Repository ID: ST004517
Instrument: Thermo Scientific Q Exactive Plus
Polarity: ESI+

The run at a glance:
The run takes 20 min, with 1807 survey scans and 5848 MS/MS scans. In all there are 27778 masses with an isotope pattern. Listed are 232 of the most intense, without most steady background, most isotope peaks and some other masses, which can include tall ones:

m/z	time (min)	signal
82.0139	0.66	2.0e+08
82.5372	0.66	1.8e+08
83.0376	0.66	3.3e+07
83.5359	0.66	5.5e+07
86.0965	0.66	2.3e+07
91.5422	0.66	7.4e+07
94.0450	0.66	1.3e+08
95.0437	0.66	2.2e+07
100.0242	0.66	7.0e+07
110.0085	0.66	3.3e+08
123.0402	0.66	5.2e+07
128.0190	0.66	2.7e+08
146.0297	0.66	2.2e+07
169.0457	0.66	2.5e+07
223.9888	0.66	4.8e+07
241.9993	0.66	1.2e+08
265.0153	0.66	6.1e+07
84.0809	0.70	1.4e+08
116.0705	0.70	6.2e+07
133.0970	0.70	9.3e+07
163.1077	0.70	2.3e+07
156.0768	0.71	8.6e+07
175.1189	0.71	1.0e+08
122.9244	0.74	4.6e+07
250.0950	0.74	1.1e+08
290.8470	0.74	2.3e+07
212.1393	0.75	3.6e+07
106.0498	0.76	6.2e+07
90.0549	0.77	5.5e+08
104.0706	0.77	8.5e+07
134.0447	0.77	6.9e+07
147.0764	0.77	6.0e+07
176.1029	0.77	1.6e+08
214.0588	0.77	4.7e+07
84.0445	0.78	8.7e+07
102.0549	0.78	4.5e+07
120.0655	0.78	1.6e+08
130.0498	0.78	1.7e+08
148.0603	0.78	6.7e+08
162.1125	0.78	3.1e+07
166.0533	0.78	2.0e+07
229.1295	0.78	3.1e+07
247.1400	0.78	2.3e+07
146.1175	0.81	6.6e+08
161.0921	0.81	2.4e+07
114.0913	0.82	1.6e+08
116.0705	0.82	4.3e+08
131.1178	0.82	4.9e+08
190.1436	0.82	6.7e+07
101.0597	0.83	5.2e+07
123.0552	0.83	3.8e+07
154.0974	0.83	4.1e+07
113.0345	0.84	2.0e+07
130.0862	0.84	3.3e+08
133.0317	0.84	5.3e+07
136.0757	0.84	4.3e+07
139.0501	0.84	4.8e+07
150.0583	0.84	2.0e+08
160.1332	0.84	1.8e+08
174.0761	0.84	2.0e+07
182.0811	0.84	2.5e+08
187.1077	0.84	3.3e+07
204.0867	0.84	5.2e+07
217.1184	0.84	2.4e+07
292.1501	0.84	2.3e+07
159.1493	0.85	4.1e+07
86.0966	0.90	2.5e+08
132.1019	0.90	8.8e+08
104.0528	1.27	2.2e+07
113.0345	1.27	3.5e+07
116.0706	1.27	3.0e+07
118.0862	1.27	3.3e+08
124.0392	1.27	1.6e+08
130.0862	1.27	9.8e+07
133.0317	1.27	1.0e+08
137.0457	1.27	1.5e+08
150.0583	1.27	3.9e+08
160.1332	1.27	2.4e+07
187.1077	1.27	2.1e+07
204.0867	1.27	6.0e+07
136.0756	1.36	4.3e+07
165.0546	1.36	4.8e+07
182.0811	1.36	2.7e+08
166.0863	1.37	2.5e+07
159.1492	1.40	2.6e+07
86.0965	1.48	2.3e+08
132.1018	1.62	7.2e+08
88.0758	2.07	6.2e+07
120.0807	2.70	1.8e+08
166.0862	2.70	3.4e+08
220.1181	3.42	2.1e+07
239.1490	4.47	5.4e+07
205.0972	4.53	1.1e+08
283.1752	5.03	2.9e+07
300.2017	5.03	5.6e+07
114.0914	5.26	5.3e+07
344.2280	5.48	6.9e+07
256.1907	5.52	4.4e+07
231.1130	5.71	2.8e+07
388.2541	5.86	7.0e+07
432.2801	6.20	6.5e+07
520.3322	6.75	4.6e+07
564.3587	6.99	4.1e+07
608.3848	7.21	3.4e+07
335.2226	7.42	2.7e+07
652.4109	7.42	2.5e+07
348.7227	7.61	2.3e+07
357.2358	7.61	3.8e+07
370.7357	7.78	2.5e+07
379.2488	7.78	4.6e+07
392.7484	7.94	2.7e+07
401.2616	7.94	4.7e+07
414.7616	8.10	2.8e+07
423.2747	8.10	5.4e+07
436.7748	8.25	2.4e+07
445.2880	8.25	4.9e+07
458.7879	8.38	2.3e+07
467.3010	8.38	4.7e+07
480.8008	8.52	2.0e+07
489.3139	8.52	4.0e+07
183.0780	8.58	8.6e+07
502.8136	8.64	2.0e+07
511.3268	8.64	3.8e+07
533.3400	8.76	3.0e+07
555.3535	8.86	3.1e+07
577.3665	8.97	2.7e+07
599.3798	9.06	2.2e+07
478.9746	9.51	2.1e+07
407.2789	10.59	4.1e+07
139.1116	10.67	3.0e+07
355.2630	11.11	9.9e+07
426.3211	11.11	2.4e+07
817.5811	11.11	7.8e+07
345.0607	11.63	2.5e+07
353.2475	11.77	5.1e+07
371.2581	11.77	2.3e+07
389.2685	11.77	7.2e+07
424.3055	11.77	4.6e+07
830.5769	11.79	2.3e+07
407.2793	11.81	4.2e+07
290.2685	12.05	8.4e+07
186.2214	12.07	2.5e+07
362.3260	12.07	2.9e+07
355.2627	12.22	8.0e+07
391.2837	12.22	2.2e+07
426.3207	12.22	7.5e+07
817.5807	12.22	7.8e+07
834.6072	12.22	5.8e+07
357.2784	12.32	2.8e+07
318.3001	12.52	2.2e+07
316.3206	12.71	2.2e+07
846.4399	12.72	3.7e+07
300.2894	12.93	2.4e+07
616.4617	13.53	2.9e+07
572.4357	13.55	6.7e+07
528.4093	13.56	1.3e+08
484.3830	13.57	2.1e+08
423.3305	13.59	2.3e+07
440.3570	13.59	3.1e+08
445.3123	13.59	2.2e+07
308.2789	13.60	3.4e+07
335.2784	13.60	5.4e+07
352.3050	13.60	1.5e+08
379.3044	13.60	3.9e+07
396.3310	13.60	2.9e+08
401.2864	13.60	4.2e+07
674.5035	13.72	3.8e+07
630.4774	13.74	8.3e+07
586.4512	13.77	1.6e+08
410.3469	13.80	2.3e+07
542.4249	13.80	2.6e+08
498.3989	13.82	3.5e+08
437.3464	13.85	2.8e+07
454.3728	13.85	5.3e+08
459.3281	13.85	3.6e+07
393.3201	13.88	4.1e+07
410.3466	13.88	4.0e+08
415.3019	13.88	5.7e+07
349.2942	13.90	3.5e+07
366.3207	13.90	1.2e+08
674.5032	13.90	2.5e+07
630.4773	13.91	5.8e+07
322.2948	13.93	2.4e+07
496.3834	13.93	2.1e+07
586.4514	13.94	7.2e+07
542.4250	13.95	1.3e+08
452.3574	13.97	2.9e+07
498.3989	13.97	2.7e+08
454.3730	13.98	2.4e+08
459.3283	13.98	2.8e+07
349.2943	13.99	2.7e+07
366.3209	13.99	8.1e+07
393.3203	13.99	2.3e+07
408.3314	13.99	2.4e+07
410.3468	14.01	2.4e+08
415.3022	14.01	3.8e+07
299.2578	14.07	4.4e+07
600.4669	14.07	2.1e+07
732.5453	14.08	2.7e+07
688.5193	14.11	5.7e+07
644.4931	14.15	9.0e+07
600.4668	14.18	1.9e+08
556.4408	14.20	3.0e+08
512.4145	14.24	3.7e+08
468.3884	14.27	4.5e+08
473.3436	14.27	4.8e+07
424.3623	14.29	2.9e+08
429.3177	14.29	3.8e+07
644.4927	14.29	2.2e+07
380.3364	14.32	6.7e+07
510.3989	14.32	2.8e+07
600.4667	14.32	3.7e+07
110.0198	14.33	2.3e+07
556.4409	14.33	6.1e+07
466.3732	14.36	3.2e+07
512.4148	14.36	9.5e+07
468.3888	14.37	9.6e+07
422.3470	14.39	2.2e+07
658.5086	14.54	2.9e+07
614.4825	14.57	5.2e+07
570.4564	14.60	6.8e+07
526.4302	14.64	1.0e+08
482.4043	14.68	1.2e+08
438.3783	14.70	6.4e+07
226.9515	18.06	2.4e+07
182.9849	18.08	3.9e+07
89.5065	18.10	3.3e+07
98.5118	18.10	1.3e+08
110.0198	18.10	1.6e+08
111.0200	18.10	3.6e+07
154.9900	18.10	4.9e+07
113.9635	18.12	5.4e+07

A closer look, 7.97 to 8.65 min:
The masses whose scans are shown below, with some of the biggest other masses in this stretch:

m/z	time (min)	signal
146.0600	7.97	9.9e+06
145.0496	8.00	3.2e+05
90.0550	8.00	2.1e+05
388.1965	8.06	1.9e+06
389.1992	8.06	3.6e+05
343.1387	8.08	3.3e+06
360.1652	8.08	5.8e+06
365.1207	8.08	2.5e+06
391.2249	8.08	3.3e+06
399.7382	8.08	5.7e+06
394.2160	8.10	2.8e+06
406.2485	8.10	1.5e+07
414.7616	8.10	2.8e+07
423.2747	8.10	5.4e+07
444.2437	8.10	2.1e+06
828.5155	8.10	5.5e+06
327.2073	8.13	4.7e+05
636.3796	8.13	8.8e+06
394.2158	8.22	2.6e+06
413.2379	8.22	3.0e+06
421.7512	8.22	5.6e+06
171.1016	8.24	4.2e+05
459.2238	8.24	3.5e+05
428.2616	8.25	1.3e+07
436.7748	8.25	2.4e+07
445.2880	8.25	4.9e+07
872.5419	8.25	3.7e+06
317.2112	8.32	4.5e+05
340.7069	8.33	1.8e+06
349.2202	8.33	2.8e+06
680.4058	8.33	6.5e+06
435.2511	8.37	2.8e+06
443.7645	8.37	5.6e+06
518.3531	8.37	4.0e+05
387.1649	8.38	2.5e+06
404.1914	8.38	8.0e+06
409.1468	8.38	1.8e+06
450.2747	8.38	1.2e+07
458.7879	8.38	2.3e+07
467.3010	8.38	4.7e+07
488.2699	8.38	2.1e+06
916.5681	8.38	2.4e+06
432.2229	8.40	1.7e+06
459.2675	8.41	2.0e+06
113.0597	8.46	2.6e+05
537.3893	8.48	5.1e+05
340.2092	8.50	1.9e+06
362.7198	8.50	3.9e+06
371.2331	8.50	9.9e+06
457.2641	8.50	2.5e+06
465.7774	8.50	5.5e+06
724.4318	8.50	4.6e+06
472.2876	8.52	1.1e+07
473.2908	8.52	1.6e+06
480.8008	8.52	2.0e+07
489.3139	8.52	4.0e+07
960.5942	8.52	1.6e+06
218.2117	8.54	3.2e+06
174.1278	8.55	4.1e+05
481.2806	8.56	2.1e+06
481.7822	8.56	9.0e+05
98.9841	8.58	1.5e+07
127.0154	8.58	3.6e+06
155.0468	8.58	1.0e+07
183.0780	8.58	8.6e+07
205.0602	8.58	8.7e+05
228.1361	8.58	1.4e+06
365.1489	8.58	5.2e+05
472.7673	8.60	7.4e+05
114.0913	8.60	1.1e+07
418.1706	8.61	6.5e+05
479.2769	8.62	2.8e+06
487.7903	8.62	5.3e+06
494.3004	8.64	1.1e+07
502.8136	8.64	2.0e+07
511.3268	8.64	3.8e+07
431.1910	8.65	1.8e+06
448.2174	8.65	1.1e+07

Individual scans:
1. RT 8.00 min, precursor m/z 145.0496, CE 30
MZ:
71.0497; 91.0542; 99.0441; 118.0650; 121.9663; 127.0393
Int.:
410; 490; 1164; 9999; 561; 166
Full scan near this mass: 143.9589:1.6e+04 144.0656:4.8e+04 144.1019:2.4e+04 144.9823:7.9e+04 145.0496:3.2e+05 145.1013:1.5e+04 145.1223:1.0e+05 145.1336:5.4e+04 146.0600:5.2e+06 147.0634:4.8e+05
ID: Ion formula C6H9O4+; adduct and structure open. Some main peaks are unassigned, so the spectrum may be mixed.

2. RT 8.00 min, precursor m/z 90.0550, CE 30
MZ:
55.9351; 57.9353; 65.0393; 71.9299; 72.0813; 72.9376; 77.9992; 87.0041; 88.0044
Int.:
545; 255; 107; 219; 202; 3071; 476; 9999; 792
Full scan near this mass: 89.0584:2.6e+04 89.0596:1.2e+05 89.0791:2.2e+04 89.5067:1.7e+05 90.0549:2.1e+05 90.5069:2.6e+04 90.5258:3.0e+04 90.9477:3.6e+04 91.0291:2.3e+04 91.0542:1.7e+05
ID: Ion formula C3H8NO2+; adduct and structure open. Some main peaks are unassigned, so the spectrum may be mixed. The spectrum may be mixed.

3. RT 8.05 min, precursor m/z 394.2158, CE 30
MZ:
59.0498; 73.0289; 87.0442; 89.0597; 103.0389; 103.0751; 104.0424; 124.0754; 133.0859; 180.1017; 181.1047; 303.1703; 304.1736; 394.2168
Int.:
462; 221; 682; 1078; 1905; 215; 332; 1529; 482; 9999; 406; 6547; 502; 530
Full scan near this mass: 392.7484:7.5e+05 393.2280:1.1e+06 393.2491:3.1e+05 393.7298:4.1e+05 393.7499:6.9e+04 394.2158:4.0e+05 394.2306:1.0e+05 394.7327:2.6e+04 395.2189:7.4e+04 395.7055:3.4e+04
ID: Tentative formulas, best first: C20H32N3O3S+, score 0.80. Top candidate: [M+H]+ of C20H31N3O3S. If C20H32N3O3S+: fragment formulas: 303.1703 C17H23N2O3+, 180.1017 C10H14NO2+, 124.0754 C7H10NO+, 103.0389 C4H7O3+, 87.0442 C4H7O2+, 59.0498 C3H7O+. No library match. The spectrum may be mixed.

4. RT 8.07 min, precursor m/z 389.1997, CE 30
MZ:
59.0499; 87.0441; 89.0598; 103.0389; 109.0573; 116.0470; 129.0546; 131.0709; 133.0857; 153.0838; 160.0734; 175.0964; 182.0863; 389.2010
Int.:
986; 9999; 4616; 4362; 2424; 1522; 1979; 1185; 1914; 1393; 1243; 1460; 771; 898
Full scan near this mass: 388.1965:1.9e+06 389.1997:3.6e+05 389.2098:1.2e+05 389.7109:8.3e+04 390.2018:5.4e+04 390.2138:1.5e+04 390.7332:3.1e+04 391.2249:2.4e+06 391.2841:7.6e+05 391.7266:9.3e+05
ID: Low-mass fragments fit 131.0709 C6H11O3+, 129.0546 C6H9O3+, 103.0389 C4H7O3+, 89.0598 C4H9O2+, 87.0441 C4H7O2+. Often a marker: 89.0598 (polyethylene glycol unit); isomers are possible. No confident formula. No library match.

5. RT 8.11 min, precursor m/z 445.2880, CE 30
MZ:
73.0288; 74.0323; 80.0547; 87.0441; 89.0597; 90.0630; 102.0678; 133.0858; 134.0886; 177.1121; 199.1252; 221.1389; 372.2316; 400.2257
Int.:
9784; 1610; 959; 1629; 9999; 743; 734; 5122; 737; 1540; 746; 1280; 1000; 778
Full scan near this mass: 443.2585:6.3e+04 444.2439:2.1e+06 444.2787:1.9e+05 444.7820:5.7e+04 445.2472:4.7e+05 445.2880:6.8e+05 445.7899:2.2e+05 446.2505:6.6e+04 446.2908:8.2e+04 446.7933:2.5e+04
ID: Low-mass fragments fit 89.0597 C4H9O2+, 87.0441 C4H7O2+, 73.0288 C3H5O2+. Often a marker: 89.0597 (polyethylene glycol unit); isomers are possible. No confident formula. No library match. The spectrum may be mixed.

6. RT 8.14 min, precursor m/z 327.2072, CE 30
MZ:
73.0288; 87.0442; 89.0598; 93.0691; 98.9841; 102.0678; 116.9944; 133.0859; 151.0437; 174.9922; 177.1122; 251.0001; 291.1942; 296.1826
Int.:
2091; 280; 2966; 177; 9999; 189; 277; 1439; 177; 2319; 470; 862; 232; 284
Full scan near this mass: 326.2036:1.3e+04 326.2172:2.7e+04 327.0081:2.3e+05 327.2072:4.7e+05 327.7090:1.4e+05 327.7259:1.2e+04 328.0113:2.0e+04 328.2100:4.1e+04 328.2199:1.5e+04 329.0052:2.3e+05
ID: Low-mass fragments fit 89.0598 C4H9O2+, 73.0288 C3H5O2+. Often a marker: 89.0598 (polyethylene glycol unit); isomers are possible. No confident formula. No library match.

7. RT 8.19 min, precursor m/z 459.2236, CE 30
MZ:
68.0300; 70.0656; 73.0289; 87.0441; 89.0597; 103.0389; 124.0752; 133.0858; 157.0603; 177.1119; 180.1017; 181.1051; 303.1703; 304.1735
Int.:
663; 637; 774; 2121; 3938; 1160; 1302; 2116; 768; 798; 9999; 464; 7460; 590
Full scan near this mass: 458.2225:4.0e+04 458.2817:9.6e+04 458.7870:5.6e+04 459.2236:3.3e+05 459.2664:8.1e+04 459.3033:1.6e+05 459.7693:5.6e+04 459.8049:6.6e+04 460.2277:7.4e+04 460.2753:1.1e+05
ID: Tentative formulas, best first: C23H31N4O6+, score 0.60. Top candidate: [M+H]+ of C23H30N4O6. If C23H31N4O6+: assigned product ions: 303.1703 C17H23N2O3+, 180.1017 C10H14NO2+, 157.0603 C6H9N2O3+, 124.0752 C7H10NO+, 103.0389 C4H7O3+, 87.0441 C4H7O2+, 73.0289 C3H5O2+, 70.0656 C4H8N+. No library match. The spectrum may be mixed.

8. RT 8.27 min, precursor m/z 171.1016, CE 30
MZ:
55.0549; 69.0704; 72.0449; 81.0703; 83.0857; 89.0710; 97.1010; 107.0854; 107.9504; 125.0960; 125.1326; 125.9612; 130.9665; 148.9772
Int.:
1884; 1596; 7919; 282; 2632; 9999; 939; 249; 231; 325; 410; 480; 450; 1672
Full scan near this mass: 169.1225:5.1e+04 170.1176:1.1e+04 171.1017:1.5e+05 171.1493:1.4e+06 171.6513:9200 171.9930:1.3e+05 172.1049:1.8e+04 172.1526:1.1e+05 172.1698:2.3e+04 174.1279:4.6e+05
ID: Ion formula C9H15O3+; adduct and structure open. Some main peaks are unassigned, so the spectrum may be mixed. The spectrum may be mixed.

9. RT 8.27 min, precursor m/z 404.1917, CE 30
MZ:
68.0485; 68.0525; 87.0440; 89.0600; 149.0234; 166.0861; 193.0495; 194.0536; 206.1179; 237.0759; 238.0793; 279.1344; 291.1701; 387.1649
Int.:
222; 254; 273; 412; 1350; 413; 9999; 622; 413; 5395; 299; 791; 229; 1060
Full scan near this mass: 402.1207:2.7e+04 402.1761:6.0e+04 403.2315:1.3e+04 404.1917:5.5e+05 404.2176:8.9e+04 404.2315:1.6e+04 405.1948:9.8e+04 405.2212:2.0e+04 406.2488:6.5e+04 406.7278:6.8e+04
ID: Tentatively O=C(OCCOCCO)c1ccccc1C(=O)OCCOCCOCCO or a related isomer (C18H26O9, [M+NH4]+). Confidence 0.51. Class: Benzene and substituted derivatives.
Assigned peaks:
- 89.0600 = C4H9O2+
- 149.0234 = C8H5O3+
- 166.0861 = C9H12NO2+
- 193.0495 = C10H9O4+
- 206.1179 = C12H16NO2+
- 387.1649 = C18H27O9+ (loss of NH3)
Structure candidates for C18H26O9 [M+NH4]+, most likely first:
- O=C(OCCOCCO)c1ccccc1C(=O)OCCOCCOCCO (0.24)
- O=C(OCCOCCO)c1ccc(C(=O)OCCOCCOCCO)cc1 (in silico) (0.03)
- not listed (0.73)

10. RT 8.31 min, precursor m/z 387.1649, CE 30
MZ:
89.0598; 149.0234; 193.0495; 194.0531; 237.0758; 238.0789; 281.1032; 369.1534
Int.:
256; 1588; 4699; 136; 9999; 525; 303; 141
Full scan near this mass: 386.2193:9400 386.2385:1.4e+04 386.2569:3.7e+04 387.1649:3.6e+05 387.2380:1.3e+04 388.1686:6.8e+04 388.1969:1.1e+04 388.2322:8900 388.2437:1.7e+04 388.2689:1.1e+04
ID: Comes out with scan 9, and the two masses fit one molecule, C18H26O9, as [M+NH4]+ there and [M+H]+ here. The ion is then C18H27O9+.
Assigned peaks:
- 149.0234 = C8H5O3+
- 193.0495 = C10H9O4+
- 237.0758 = C12H13O5+

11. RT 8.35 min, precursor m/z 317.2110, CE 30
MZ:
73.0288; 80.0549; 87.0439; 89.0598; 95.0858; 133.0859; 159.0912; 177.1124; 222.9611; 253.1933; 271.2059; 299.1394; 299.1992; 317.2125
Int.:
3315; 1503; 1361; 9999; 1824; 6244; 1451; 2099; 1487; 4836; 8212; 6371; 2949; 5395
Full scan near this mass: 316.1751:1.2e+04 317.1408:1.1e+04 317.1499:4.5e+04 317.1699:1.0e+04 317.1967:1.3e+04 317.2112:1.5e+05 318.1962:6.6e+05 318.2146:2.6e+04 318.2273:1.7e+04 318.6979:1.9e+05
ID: Precursor loses CH2O2 to 271.2059. Low-mass fragments fit 95.0858 C7H11+, 89.0598 C4H9O2+, 87.0439 C4H7O2+, 73.0288 C3H5O2+. Often a marker: 89.0598 (polyethylene glycol unit); isomers are possible. No confident formula. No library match.

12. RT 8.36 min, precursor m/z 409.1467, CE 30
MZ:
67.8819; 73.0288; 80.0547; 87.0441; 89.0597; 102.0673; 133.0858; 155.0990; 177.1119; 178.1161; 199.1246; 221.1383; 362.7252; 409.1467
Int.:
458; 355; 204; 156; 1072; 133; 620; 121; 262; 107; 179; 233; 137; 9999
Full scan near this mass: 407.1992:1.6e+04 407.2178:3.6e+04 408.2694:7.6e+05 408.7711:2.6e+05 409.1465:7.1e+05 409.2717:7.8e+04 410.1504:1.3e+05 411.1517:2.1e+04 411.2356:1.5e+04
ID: Comes out with scan 9, and together they fit one molecule, C18H26O9, as [M+NH4]+ there and [M+Na]+ here. So this ion is probably C18H26NaO9+.
Assigned peaks:
- 73.0288 = C3H5O2+
- 87.0441 = C4H7O2+
- 89.0597 = C4H9O2+
- 177.1119 = C8H17O4+
- 221.1383 = C10H21O5+
- 409.1467 = C18H26NaO9+ (precursor)

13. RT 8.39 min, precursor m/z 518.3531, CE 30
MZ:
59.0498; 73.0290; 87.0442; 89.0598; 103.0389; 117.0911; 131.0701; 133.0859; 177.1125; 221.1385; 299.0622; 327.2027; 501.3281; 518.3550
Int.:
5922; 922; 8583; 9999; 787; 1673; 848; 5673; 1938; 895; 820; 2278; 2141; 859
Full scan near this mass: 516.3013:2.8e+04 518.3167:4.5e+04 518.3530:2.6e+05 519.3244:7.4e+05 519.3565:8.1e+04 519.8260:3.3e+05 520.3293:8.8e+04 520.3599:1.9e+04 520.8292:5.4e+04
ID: Ion C23H52NO11+, likely [M+NH4]+ of C23H48O11; structure open. Confidence 0.95. Class: Organooxygen compounds.
Assigned peaks:
- 59.0498 = C3H7O+
- 73.0290 = C3H5O2+
- 87.0442 = C4H7O2+
- 89.0598 = C4H9O2+
- 103.0389 = C4H7O3+
- 117.0911 = C6H13O2+
- 131.0701 = C6H11O3+
- 177.1125 = C8H17O4+
- 221.1385 = C10H21O5+
- 327.2027 = C14H31O8+
- 501.3281 = C23H49O11+ (loss of NH3)
- 518.3550 = C23H52NO11+ (precursor)
Structure candidates for C23H48O11 [M+NH4]+, most likely first:
- CC(CO)OCC(C)OCC(C)OCCOCCOCCOCCOCCOCCOCCO (in silico) (0.16)
- not listed (0.84)

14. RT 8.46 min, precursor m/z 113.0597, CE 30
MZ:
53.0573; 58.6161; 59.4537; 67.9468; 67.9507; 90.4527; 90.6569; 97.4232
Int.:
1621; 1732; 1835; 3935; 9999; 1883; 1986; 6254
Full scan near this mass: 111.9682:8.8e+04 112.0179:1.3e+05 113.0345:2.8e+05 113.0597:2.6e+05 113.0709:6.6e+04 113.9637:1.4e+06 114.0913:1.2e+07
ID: Ion C6H9O2+, likely [M+H]+ of C6H8O2; structure open. Some main peaks are unassigned, so the spectrum may be mixed. The spectrum may be mixed.

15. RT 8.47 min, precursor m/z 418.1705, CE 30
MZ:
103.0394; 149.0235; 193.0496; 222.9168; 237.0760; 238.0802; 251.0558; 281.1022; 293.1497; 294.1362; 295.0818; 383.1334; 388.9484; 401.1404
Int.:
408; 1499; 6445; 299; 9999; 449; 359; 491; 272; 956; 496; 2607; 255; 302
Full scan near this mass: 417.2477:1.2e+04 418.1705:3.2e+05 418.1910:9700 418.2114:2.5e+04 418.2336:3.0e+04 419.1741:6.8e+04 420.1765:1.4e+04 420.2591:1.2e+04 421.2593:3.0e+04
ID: Ion C18H28NO10+, likely [M+NH4]+ of C18H24O10; structure open. Confidence 0.99. Class: Benzene and substituted derivatives.
Assigned peaks:
- 103.0394 = C4H7O3+
- 149.0235 = C8H5O3+
- 193.0496 = C10H9O4+
- 237.0760 = C12H13O5+
- 281.1022 = C14H17O6+
- 383.1334 = C18H23O9+ (loss of H2O + NH3)

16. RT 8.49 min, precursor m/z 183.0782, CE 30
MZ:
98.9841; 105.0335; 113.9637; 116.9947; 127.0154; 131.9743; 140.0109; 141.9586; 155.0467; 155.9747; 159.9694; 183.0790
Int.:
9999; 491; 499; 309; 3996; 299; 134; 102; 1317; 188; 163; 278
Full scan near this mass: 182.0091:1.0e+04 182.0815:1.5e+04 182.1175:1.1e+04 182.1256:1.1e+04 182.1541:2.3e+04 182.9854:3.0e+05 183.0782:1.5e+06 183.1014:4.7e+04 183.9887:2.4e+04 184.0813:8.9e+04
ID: [M+H]+ of C6H15O4P; probably Triethyl phosphate, CCOP(=O)(OCC)OCC or a near isomer. Confidence 0.75. Class: Organic phosphoric acids and derivatives.
Assigned peaks:
- 98.9841 = H4O4P+ (loss of C6H12)
- 127.0154 = C2H8O4P+ (loss of C4H8)
- 155.0467 = C4H12O4P+ (loss of C2H4)
- 183.0790 = C6H16O4P+ (precursor)
Structure candidates for C6H15O4P [M+H]+, most likely first:
- Triethyl phosphate, CCOP(=O)(OCC)OCC (0.49)
- not listed (0.51)

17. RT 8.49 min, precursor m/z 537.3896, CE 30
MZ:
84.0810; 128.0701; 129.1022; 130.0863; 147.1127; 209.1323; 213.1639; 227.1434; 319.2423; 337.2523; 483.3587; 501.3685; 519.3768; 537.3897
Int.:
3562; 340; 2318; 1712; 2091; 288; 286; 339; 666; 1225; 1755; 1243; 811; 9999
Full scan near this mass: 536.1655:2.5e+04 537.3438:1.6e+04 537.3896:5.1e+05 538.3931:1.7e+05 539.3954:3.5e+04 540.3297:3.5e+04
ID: C30H52N2O6, seen as [M+H]+. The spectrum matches Lys-CA, CC(CCC(=O)NC(CCCCN)C(=O)O)C1CCC2C3C(O)CC4CC(O)CCC4(C)C3CC(O)C12C (MSI level 2). Ambiguous: Lys-bMCA (CC(CCC(=O)NC(CCCCN)C(=O)O)C1CCC2C3C(O)C(O)C4CC(O)CCC4(C)C3CCC12C) fits too.
Assigned peaks:
- 84.0810 = C5H10N+
- 128.0701 = C6H10NO2+
- 129.1022 = C6H13N2O+
- 130.0863 = C6H12NO2+
- 147.1127 = C6H15N2O2+
- 209.1323 = C16H17+
- 213.1639 = C16H21+
- 227.1434 = C16H19O+
- 483.3587 = C30H47N2O3+ (loss of 3 H2O)
- 501.3685 = C30H49N2O4+ (loss of 2 H2O)
- 537.3897 = C30H53N2O6+ (precursor)

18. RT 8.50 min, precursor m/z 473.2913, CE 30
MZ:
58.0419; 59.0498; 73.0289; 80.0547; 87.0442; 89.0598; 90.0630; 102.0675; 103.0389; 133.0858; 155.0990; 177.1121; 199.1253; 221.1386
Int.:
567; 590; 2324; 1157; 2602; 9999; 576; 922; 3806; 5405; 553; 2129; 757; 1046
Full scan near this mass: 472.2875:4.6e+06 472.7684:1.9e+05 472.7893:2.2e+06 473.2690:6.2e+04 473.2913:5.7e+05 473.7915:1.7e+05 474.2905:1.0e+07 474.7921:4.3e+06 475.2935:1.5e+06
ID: Low-mass fragments fit 103.0389 C4H7O3+, 89.0598 C4H9O2+, 87.0442 C4H7O2+, 73.0289 C3H5O2+, 59.0498 C3H7O+. Often a marker: 89.0598 (polyethylene glycol unit); isomers are possible. No confident formula. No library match. The spectrum may be mixed.

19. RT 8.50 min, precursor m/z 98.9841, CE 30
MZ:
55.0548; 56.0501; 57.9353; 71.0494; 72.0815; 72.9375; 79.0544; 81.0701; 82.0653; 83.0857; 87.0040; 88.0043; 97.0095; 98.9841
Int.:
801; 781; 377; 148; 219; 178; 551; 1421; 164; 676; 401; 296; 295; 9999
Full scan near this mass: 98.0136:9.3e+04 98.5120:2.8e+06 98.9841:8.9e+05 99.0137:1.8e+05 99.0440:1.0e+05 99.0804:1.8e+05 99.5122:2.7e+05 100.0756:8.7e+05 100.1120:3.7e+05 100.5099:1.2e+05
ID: Comes out with scan 16, which has this ion among its fragments, so it may be a piece broken off in the ion source. From this scan alone: Ion formula H4O4P+; adduct and structure open. May be an in-source fragment. The spectrum may be mixed.

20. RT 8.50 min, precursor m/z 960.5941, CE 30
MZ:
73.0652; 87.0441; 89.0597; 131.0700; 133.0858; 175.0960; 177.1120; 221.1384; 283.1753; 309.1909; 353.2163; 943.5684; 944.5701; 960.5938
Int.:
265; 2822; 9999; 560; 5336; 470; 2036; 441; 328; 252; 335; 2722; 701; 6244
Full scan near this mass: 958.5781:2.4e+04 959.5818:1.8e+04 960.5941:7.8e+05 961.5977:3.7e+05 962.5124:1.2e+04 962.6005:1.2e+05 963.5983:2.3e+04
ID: [M+NH4]+ of C42H86O22, probably OCCOCCOCCOCCOCCOCCOCCOCCOCCOCCOCCOCCOCCOCCOCCOCCOCCOCCOCCOCCOCCO. Confidence 0.75. Class: Organooxygen compounds.
Assigned peaks:
- 87.0441 = C4H7O2+
- 89.0597 = C4H9O2+ (*CCOCCO)
- 131.0700 = C6H11O3+
- 175.0960 = C8H15O4+
- 177.1120 = C8H17O4+ (*CCOCCOCCOCCO)
- 221.1384 = C10H21O5+ (*CCOCCOCCOCCOCCO)
- 943.5684 = C42H87O22+ (loss of NH3)
- 960.5938 = C42H90NO22+ (precursor)
Structure candidates for C42H86O22 [M+NH4]+, most likely first:
- OCCOCCOCCOCCOCCOCCOCCOCCOCCOCCOCCOCCOCCOCCOCCOCCOCCOCCOCCOCCOCCO (0.75)
- not listed (0.25)

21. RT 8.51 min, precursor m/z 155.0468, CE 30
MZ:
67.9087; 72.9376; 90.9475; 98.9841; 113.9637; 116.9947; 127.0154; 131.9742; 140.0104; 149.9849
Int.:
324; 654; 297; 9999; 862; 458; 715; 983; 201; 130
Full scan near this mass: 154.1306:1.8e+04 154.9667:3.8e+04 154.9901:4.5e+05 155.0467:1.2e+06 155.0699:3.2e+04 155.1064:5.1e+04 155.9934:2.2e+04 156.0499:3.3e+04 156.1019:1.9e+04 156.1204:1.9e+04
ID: Comes out with scan 16, whose fragments include this mass, so it may be a piece broken off in the ion source. Without that clue: Ion formula C4H12O4P+; adduct and structure open. Confidence 1.00. Class: Organic phosphoric acids and derivatives. May be an in-source fragment.
Assigned peaks:
- 98.9841 = H4O4P+ (loss of C4H8)
- 127.0154 = C2H8O4P+ (loss of C2H4)

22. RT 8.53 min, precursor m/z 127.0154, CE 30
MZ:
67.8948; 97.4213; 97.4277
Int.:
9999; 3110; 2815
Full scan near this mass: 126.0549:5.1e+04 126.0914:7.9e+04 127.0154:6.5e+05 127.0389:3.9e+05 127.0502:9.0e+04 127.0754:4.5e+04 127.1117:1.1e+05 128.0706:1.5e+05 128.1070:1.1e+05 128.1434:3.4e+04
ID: Appears at about the same time as scan 16, which has this ion among its fragments, so it may be a piece broken off in the ion source. Going by this scan only: Ion formula probably C2H8O4P+. This scan alone may not settle the call. Some main peaks are unassigned, so the spectrum may be mixed. The spectrum may be mixed.

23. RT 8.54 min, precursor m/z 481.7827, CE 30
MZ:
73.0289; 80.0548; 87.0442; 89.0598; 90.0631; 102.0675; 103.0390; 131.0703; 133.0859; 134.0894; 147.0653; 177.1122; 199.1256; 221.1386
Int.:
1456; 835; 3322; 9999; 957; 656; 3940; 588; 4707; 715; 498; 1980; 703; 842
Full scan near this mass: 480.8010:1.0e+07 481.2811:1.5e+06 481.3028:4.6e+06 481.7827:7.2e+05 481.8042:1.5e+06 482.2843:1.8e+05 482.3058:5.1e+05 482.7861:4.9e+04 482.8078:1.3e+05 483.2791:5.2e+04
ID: Low-mass fragments fit 131.0703 C6H11O3+, 103.0390 C4H7O3+, 89.0598 C4H9O2+, 87.0442 C4H7O2+, 73.0289 C3H5O2+. Often a marker: 89.0598 (polyethylene glycol unit); isomers are possible. No confident formula. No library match. The spectrum may be mixed.

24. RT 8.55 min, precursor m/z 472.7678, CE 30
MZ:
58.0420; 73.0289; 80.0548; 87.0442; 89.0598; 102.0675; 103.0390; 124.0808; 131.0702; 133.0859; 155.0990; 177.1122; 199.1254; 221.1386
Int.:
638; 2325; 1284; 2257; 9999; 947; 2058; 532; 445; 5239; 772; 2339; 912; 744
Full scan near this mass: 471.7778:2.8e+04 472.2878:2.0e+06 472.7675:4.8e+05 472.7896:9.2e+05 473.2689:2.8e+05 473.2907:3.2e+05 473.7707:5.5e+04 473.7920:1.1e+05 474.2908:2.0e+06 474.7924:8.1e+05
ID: Low-mass fragments fit 103.0390 C4H7O3+, 89.0598 C4H9O2+, 87.0442 C4H7O2+, 73.0289 C3H5O2+. Often a marker: 89.0598 (polyethylene glycol unit); isomers are possible. No confident formula. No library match. The spectrum may be mixed.

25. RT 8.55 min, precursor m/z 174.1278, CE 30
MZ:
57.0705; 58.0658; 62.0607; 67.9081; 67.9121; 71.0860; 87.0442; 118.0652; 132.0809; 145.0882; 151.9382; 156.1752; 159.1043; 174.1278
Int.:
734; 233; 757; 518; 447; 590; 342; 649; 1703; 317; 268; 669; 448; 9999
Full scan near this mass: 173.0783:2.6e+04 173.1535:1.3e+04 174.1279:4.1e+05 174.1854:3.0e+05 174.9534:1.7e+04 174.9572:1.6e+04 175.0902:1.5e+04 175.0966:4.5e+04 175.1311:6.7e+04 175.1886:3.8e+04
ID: Ion formula C12H16N+; adduct and structure open. Confidence 0.98.
Assigned peaks:
- 57.0705 = C4H9+
- 58.0658 = C3H8N+
- 71.0860 = C5H11+
- 118.0652 = C8H8N+ (loss of C4H8)
- 132.0809 = C9H10N+ (loss of C3H6)
- 145.0882 = C10H11N+•
- 159.1043 = C11H13N+•
- 174.1278 = C12H16N+ (precursor)
Structure candidates for C12H15N [M+H]+, most likely first:
- 2,2,4-Trimethyl-1,2-dihydroquinoline, CC1=CC(C)(C)Nc2ccccc21 (0.33)
- not listed (0.67)

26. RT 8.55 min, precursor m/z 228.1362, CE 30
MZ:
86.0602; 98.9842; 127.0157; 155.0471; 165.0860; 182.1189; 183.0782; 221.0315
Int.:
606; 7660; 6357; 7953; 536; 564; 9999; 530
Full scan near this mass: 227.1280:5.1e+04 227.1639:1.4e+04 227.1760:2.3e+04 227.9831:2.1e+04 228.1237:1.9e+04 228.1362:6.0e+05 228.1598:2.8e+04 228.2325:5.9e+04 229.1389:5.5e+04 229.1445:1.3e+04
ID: Ion C8H23NO4P+, likely [M+NH4]+ of C8H19O4P; structure open. Confidence 0.97. Class: Organic phosphoric acids and derivatives.
Assigned peaks:
- 98.9842 = H4O4P+
- 127.0157 = C2H8O4P+
- 155.0471 = C4H12O4P+ (loss of C4H11N)
- 183.0782 = C6H16O4P+ (loss of C2H7N)
Structure candidates for C8H19O4P [M+NH4]+, most likely first:
- butyl diethyl phosphate, CCCCOP(=O)(OCC)OCC (0.40)
- diethyl 2-methylpropyl phosphate, CCOP(=O)(OCC)OCC(C)C (0.03)
- not listed (0.57)

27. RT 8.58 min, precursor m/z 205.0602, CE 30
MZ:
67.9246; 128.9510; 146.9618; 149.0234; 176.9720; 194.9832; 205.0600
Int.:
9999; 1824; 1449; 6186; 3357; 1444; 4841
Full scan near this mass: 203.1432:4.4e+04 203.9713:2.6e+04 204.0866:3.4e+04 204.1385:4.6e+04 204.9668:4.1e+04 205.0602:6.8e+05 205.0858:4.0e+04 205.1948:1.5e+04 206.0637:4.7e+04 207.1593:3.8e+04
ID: Elutes with scan 16, and the two masses fit one molecule, C6H15O4P, as [M+H]+ there and [M+Na]+ here. So this ion is probably C6H15NaO4P+.

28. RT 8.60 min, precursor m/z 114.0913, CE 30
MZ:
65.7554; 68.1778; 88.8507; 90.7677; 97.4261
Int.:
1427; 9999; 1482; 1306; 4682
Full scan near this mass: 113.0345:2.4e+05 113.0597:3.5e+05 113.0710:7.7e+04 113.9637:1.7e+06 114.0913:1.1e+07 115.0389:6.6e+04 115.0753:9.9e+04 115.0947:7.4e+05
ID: Ion formula probably C6H12NO+. This scan alone may not settle the call. Some main peaks are unassigned, so the spectrum may be mixed.

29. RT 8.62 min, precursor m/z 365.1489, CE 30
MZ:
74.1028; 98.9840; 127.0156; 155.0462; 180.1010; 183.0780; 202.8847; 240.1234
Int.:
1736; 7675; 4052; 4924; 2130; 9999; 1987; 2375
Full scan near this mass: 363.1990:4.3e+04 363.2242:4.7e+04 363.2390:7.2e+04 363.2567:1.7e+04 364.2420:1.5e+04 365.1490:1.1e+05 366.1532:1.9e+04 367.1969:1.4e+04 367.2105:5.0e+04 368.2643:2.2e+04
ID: Elutes with scan 16, and the two masses fit one molecule, C6H15O4P, as [M+H]+ there and [2M+H]+ here. So this ion is probably C12H31O8P2+.
Assigned peaks:
- 98.9840 = H4O4P+
- 127.0156 = C2H8O4P+
- 155.0462 = C4H12O4P+
- 183.0780 = C6H16O4P+

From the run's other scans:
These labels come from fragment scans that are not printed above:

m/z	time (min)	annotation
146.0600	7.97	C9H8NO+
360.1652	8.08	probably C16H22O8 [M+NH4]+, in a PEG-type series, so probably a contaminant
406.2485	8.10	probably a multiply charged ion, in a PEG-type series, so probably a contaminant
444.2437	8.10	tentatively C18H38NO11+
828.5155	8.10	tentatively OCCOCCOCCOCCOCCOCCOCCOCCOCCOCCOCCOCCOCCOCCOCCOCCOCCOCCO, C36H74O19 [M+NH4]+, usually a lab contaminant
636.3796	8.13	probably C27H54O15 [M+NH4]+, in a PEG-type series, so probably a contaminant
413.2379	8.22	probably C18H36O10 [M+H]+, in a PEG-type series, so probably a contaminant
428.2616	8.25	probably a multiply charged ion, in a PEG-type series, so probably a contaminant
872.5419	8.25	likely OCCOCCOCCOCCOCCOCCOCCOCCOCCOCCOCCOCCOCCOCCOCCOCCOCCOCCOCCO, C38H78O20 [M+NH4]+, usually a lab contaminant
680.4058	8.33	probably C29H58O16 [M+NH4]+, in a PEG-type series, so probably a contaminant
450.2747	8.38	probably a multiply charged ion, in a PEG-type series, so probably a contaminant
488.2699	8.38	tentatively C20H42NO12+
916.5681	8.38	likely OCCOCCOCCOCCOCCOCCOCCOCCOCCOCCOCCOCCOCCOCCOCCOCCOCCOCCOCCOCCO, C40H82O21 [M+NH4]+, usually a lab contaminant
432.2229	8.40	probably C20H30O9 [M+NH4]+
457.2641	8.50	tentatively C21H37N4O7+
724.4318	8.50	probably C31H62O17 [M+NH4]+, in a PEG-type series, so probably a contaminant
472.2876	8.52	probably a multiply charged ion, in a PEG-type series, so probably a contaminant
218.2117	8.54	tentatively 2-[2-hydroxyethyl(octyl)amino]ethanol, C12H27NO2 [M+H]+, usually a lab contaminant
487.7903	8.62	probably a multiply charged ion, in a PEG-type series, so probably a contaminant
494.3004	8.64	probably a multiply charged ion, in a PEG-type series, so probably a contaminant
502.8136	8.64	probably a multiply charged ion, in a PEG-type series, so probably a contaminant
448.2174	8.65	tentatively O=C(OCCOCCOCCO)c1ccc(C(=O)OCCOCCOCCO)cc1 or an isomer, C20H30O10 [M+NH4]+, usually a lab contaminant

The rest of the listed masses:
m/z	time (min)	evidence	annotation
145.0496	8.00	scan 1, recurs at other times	probably C6H9O4+ (the spectrum may be mixed) (perhaps background, or a peak's tail)
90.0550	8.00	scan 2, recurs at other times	probably C3H8NO2+ (the spectrum may be mixed) (perhaps background, or a peak's tail)
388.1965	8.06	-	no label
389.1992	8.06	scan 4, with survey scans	probably an isotope peak of 388.1965
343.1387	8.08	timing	probably [M+H]+ of the molecule that gives 360.1652 (C16H22O8), in a PEG-type series, so probably a contaminant
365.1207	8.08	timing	probably [M+Na]+ of the molecule that gives 360.1652 (C16H22O8), in a PEG-type series, so probably a contaminant
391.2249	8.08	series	likely a PEG-type polymer or detergent, in a series 44.026 Da apart in neutral mass
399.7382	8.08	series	likely a PEG-type polymer or detergent, in a series 44.026 Da apart in neutral mass
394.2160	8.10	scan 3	no label
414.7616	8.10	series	likely a PEG-type polymer or detergent, in a series 44.026 Da apart in neutral mass
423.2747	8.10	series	likely a PEG-type polymer or detergent, in a series 44.026 Da apart in neutral mass
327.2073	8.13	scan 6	no label
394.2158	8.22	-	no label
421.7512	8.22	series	likely a PEG-type polymer or detergent, in a series 44.026 Da apart in neutral mass
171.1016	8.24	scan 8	probably C9H15O3+ (the spectrum may be mixed)
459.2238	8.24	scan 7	no label
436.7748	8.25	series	likely a PEG-type polymer or detergent, in a series 44.026 Da apart in neutral mass
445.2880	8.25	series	likely a PEG-type polymer or detergent, in a series 44.026 Da apart in neutral mass
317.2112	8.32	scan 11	no label
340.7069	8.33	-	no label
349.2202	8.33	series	likely a PEG-type polymer or detergent, in a series 44.026 Da apart in neutral mass
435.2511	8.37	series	likely a PEG-type polymer or detergent, in a series 44.026 Da apart in neutral mass
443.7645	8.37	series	likely a PEG-type polymer or detergent, in a series 44.026 Da apart in neutral mass
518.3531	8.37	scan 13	probably C23H48O11 [M+NH4]+
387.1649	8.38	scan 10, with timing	probably [M+H]+ of the molecule that gives 404.1914 (tentatively O=C(OCCOCCO)c1ccccc1C(=O)OCCOCCOCCO or an isomer), usually a lab contaminant
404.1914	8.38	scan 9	tentatively O=C(OCCOCCO)c1ccccc1C(=O)OCCOCCOCCO or an isomer, C18H26O9 [M+NH4]+, usually a lab contaminant
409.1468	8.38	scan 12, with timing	probably [M+Na]+ of the molecule that gives 404.1914 (tentatively O=C(OCCOCCO)c1ccccc1C(=O)OCCOCCOCCO or an isomer), usually a lab contaminant
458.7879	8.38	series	likely a PEG-type polymer or detergent, in a series 44.026 Da apart in neutral mass
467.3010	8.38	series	likely a PEG-type polymer or detergent, in a series 44.026 Da apart in neutral mass
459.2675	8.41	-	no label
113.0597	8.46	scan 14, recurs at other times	probably C6H8O2 [M+H]+ (the spectrum may be mixed) (perhaps background, or a peak's tail)
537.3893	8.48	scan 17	putatively Lys-CA or an isomer, C30H52N2O6 [M+H]+
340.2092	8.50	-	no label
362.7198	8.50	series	likely a PEG-type polymer or detergent, in a series 44.026 Da apart in neutral mass
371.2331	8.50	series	likely a PEG-type polymer or detergent, in a series 44.026 Da apart in neutral mass
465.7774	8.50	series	likely a PEG-type polymer or detergent, in a series 44.026 Da apart in neutral mass
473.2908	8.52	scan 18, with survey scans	probably an isotope peak of 472.2876
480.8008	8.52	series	likely a PEG-type polymer or detergent, in a series 44.026 Da apart in neutral mass
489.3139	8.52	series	likely a PEG-type polymer or detergent, in a series 44.026 Da apart in neutral mass
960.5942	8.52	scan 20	likely OCCOCCOCCOCCOCCOCCOCCOCCOCCOCCOCCOCCOCCOCCOCCOCCOCCOCCOCCOCCOCCO, C42H86O22 [M+NH4]+, usually a lab contaminant
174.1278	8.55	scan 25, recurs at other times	C12H16N+ (perhaps background, or a peak's tail)
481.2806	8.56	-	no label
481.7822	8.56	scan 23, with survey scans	probably an isotope peak of 481.2806
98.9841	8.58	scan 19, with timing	H4O4P+, probably an in-source fragment of the molecule that gives 183.0780 (likely Triethyl phosphate or an isomer), usually a lab contaminant
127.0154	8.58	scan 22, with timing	C2H8O4P+, probably an in-source fragment of the molecule that gives 183.0780 (likely Triethyl phosphate or an isomer), usually a lab contaminant
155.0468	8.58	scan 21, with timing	C4H12O4P+, probably an in-source fragment of the molecule that gives 183.0780 (likely Triethyl phosphate or an isomer), usually a lab contaminant
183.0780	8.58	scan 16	likely Triethyl phosphate or an isomer, C6H15O4P [M+H]+, usually a lab contaminant
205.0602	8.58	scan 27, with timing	probably [M+Na]+ of the molecule that gives 183.0780 (likely Triethyl phosphate or an isomer), usually a lab contaminant
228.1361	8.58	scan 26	probably C8H19O4P [M+NH4]+
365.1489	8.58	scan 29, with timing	probably [2M+H]+ of the molecule that gives 183.0780 (likely Triethyl phosphate or an isomer), usually a lab contaminant
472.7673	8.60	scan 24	no label
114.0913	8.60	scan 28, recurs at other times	tentatively C6H12NO+ (the spectrum may be mixed) (perhaps background, or a peak's tail)
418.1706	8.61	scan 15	probably C18H24O10 [M+NH4]+
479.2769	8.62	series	likely a PEG-type polymer or detergent, in a series 44.026 Da apart in neutral mass
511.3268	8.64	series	likely a PEG-type polymer or detergent, in a series 44.026 Da apart in neutral mass
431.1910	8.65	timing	probably [M+H]+ of the molecule that gives 448.2174 (tentatively O=C(OCCOCCOCCO)c1ccc(C(=O)OCCOCCOCCO)cc1 or an isomer), usually a lab contaminant

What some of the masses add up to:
- At 8.08 min, 3 masses probably come from one molecule, C16H22O8, in a PEG-type series, so probably a contaminant: 360.1652 [M+NH4]+, 343.1387 [M+H]+ and 365.1207 [M+Na]+.
- At 8.38 min, 3 masses probably come from one molecule, tentatively O=C(OCCOCCO)c1ccccc1C(=O)OCCOCCOCCO or an isomer (C18H26O9), usually a lab contaminant: 404.1914 [M+NH4]+, 387.1649 [M+H]+ and 409.1468 [M+Na]+.
- At 8.58 min, 6 masses probably come from one molecule, likely Triethyl phosphate or an isomer (C6H15O4P), usually a lab contaminant: 183.0780 [M+H]+, 205.0602 [M+Na]+, 365.1489 [2M+H]+, 98.9841 fragment, 127.0154 fragment and 155.0468 fragment.
- At 8.65 min, 2 masses probably come from one molecule, tentatively O=C(OCCOCCOCCO)c1ccc(C(=O)OCCOCCOCCO)cc1 or an isomer (C20H30O10), usually a lab contaminant: 448.2174 [M+NH4]+ and 431.1910 [M+H]+.